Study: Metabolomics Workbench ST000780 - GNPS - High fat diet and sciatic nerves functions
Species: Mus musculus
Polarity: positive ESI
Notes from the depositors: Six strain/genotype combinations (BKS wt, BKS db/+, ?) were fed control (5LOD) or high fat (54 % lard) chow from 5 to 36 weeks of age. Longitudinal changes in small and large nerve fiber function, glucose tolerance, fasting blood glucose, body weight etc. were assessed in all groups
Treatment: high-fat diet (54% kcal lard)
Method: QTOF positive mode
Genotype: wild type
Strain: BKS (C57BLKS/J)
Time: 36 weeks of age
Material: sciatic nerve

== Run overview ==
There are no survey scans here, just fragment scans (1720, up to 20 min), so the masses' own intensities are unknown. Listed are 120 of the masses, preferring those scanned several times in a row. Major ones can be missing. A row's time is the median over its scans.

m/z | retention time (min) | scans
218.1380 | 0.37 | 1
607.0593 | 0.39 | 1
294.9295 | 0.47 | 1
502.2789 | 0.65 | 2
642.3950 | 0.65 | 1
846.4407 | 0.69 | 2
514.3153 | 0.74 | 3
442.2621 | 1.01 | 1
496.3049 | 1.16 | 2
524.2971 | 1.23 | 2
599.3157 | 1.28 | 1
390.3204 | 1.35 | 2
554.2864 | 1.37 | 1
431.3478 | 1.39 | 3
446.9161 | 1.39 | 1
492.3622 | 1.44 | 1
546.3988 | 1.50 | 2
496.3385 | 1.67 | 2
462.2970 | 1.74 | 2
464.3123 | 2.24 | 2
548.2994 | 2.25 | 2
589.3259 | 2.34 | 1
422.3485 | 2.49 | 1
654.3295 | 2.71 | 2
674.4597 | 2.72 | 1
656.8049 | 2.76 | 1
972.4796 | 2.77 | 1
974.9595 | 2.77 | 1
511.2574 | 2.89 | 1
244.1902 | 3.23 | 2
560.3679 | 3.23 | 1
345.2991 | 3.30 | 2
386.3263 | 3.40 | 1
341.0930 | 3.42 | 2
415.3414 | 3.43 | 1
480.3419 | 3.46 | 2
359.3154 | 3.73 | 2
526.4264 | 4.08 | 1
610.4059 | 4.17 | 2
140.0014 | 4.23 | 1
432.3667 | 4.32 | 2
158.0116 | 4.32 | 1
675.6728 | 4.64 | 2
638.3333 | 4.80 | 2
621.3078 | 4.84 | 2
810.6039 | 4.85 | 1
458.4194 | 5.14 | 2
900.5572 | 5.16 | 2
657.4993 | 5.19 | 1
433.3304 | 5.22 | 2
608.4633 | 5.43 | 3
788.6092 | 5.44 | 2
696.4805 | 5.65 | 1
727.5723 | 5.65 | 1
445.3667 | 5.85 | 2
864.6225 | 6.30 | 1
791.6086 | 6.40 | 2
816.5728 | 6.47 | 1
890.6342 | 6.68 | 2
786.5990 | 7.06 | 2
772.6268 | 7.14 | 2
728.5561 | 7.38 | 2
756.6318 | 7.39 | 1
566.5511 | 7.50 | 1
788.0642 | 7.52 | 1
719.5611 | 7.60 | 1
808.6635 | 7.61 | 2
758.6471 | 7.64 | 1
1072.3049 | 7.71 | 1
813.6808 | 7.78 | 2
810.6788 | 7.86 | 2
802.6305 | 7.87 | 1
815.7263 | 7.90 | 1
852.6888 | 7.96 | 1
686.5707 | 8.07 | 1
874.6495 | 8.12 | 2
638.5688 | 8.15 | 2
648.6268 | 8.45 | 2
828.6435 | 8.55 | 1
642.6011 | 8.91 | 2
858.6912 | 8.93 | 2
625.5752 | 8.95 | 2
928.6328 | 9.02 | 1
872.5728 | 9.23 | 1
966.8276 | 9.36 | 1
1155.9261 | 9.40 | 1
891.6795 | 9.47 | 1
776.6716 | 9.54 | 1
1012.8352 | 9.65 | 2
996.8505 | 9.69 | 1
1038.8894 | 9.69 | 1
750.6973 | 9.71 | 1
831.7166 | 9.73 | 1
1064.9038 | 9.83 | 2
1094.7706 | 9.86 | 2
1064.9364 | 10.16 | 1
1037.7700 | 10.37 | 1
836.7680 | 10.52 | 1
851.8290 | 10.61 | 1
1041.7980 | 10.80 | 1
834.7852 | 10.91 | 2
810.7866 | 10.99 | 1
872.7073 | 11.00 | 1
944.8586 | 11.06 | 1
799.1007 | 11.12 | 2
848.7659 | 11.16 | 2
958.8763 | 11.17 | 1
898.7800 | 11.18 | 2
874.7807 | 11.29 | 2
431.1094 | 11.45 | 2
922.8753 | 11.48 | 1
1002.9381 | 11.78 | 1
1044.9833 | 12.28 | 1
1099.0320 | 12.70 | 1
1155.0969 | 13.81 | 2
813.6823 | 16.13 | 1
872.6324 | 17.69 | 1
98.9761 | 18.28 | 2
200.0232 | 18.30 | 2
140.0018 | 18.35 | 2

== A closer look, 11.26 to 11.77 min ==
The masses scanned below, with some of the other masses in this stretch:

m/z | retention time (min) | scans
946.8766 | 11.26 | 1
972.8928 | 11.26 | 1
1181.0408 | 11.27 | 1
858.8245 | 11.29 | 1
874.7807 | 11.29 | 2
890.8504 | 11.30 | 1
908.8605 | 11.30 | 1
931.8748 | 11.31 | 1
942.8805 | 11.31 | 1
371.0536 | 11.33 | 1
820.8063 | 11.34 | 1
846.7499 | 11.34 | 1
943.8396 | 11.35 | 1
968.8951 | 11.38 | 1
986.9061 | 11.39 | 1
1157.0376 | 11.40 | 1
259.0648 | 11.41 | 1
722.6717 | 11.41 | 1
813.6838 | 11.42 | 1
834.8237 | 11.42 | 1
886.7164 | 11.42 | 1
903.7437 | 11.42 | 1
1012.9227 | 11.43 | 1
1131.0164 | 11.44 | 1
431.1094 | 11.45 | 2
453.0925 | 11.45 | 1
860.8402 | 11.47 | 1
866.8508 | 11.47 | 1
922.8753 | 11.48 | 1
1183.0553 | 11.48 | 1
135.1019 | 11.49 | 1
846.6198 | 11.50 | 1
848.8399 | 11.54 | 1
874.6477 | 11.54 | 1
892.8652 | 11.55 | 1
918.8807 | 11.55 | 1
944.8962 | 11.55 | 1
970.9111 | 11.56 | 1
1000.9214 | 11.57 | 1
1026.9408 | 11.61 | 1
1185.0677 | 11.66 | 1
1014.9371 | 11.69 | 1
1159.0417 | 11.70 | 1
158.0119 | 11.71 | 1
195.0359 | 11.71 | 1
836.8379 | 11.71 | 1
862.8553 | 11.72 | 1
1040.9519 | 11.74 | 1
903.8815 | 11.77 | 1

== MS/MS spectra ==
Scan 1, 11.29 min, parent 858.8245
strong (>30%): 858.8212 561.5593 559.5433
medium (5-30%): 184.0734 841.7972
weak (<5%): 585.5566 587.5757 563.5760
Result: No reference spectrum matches. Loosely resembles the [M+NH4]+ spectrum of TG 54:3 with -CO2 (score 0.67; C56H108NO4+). No formula scored well.

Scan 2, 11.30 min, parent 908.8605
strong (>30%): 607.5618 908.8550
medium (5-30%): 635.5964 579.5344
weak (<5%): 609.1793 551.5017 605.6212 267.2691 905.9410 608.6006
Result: [M+NH4]+ of TG 54:0, C57H110O6; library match, given at the level the spectrum supports.
Peak formulas, by exact mass:
551.5017 C35H67O4+
579.5344 C37H71O4+
635.5964 C41H79O4+

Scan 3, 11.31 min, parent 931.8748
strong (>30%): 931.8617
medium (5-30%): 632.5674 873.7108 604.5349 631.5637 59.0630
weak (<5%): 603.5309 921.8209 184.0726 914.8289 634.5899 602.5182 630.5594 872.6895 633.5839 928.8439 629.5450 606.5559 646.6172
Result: Best ion formula, uncertain: C59H115N2O5+. Another ion of the same compound would help confirm this.

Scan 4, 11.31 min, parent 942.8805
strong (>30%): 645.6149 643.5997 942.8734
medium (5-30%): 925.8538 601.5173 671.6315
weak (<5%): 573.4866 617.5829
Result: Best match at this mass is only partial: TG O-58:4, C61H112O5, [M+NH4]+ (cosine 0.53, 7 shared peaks). No formula scored well.

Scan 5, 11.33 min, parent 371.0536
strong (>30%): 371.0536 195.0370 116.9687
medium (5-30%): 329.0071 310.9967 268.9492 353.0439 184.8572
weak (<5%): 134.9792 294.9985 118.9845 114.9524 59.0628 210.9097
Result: Likely metal adduct ion. Confidence 0.78.

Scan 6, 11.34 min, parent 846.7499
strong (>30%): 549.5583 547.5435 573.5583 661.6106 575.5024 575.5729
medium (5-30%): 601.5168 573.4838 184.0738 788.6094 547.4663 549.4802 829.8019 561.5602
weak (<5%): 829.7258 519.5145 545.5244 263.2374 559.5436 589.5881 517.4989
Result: Best ion formula, uncertain: C53H100NO6+. Confidence 0.55.
Peak formulas, by exact mass:
547.5435 C37H71O2+
561.5602 C38H73O2+
573.5583 C39H73O2+
575.5024 C37H67O4+
601.5168 C39H69O4+
661.6106 C43H81O4+
829.7258 C53H97O6+ loss of NH3

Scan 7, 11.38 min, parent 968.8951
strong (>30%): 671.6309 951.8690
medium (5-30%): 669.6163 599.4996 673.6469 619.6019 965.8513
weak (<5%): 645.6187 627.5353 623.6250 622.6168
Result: Best ion formula, uncertain: C63H118NO5+. Another ion of the same compound would help confirm this.

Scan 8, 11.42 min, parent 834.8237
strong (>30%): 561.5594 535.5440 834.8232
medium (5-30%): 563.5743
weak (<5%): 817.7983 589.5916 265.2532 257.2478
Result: Best ion formula, uncertain: C54H108NO4+. Confidence 0.63.
Peak formulas, by exact mass:
535.5440 C36H71O2+
561.5594 C38H73O2+
563.5743 C38H75O2+
817.7983 C54H105O4+ loss of NH3
834.8232 C54H108NO4+ precursor

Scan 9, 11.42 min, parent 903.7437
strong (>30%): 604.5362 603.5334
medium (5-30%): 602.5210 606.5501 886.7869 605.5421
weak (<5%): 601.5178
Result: Best ion formula, uncertain: C57H100NaO6+. Another ion of the same compound would help confirm this.

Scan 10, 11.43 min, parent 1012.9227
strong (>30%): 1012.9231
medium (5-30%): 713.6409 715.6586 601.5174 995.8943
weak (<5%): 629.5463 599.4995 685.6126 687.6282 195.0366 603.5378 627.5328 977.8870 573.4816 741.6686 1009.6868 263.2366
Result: Ion formula C65H122NO6+; adduct and structure open. Confidence 1.00. Likely class: Glycerolipids.
Peak formulas, by exact mass:
601.5174 C39H69O4+
603.5378 C39H71O4+
627.5328 C41H71O4+
685.6126 C45H81O4+
687.6282 C45H83O4+
715.6586 C47H87O4+
977.8870 C65H117O5+ loss of H2O + NH3
1012.9231 C65H122NO6+ precursor

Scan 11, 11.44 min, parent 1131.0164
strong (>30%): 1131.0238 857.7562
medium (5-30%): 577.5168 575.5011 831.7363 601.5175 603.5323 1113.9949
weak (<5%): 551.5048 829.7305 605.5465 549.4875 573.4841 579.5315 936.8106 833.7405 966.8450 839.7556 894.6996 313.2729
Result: Ion formula C71H136NO8+; adduct and structure open.

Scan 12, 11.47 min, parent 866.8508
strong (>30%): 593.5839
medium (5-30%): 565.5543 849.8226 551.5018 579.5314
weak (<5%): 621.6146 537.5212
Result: Best ion formula, uncertain: C55H112NO5+. This scan alone may not settle the call.

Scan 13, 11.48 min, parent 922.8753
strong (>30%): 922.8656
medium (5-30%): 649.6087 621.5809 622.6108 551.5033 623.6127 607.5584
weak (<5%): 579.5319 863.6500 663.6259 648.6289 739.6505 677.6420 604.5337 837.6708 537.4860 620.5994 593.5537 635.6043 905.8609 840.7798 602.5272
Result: Level 4: C58H116NO6+.
Peak formulas, by exact mass:
537.4860 C34H65O4+
551.5033 C35H67O4+
593.5537 C38H73O4+
620.5994 C40H78NO3+
621.5809 C40H77O4+
648.6289 C42H82NO3+
677.6420 C44H85O4+
905.8609 C58H113O6+ loss of NH3

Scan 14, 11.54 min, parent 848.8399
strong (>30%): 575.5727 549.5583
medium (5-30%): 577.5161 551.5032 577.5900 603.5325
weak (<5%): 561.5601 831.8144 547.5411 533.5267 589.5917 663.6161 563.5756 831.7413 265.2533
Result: Best ion formula, uncertain: C55H110NO4+.

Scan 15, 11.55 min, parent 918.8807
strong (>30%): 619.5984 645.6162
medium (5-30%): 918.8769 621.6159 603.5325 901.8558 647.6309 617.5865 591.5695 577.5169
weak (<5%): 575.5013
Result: Ion formula C59H116NO5+; adduct and structure open.

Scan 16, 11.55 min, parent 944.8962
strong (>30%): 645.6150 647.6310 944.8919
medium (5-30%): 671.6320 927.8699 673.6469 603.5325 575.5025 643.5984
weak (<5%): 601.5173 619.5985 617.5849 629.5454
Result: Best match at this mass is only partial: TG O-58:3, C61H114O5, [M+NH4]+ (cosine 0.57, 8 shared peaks). No formula scored well.

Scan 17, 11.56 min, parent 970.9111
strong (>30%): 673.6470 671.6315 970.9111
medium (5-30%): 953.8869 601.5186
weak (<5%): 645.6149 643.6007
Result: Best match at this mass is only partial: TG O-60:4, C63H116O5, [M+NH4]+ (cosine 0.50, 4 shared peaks). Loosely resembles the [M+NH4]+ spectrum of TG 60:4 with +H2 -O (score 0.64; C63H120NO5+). No formula scored well. Losses from the precursor: NH3 to 953.8869.

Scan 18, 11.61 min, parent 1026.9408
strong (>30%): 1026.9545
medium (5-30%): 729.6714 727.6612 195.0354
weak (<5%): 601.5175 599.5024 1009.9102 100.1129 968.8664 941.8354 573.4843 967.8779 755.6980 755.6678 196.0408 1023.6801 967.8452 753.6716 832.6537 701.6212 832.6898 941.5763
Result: Best ion formula, uncertain: C66H124NO6+. This scan alone may not settle the call.

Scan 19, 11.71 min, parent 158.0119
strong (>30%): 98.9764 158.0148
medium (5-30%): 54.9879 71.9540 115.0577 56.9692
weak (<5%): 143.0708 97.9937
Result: Likely inorganic or metal-containing ion. Confidence 0.80.

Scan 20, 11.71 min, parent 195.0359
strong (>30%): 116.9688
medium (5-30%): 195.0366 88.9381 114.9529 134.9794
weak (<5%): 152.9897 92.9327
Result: Likely inorganic or metal-containing ion. Confidence 0.80.

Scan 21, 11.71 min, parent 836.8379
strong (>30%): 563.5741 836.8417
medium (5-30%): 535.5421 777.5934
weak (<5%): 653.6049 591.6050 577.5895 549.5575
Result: Best ion formula, uncertain: C54H110NO4+. Confidence 0.60.
Peak formulas, by exact mass:
563.5741 C38H75O2+
836.8417 C54H110NO4+ precursor

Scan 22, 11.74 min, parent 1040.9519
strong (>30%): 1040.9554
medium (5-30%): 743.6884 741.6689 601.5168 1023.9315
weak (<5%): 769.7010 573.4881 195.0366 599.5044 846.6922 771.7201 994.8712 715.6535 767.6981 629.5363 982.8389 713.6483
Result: Best ion formula, uncertain: C67H126NO6+. Confidence 0.90.
Peak formulas, by exact mass:
573.4881 C37H65O4+
599.5044 C39H67O4+
601.5168 C39H69O4+
741.6689 C48H87NO4+•
743.6884 C49H91O4+
769.7010 C50H91NO4+•
771.7201 C51H95O4+
1023.9315 C67H123O6+ loss of NH3
1040.9554 C67H126NO6+ precursor

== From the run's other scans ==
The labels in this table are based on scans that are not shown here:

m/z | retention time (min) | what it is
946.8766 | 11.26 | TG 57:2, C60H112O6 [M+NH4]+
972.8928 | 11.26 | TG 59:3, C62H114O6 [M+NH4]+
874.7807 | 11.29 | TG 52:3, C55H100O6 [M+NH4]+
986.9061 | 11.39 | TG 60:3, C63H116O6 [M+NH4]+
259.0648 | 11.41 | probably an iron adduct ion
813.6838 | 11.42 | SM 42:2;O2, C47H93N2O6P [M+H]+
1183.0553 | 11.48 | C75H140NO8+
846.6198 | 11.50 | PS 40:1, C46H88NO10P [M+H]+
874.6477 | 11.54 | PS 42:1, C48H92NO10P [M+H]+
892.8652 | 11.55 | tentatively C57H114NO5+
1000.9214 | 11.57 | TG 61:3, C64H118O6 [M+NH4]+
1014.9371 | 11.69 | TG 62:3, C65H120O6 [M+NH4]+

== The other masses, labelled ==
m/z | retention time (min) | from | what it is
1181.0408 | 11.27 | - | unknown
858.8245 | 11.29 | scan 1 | unknown
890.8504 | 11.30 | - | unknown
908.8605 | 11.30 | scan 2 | putatively TG 54:0, C57H110O6 [M+NH4]+
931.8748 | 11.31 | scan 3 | tentatively C59H115N2O5+
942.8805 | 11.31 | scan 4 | unknown
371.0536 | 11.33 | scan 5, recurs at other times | probably a metal adduct ion (perhaps background, or a peak's tail)
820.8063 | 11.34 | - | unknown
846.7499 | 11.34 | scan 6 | tentatively C53H100NO6+
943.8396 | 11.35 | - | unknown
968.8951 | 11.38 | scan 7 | tentatively C63H118NO5+
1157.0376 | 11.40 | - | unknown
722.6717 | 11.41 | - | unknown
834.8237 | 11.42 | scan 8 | tentatively C54H108NO4+
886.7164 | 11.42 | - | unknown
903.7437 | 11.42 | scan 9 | tentatively C57H100NaO6+
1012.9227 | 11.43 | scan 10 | C65H122NO6+
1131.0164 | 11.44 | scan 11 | probably C71H136NO8+
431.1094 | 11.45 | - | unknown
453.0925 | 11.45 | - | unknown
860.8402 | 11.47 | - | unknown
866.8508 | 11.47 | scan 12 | tentatively C55H112NO5+
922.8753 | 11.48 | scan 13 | C58H116NO6+
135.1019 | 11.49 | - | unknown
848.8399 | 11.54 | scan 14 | tentatively C55H110NO4+
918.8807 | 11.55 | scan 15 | probably C59H116NO5+
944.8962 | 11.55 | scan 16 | unknown
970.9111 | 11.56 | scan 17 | unknown
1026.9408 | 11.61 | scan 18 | tentatively C66H124NO6+
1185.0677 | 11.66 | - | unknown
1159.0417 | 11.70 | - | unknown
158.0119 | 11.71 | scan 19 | probably an inorganic or metal-containing ion
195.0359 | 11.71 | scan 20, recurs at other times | probably an inorganic or metal-containing ion (perhaps background, or a peak's tail)
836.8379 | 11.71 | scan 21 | tentatively C54H110NO4+
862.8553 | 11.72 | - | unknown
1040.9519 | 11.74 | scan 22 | tentatively C67H126NO6+
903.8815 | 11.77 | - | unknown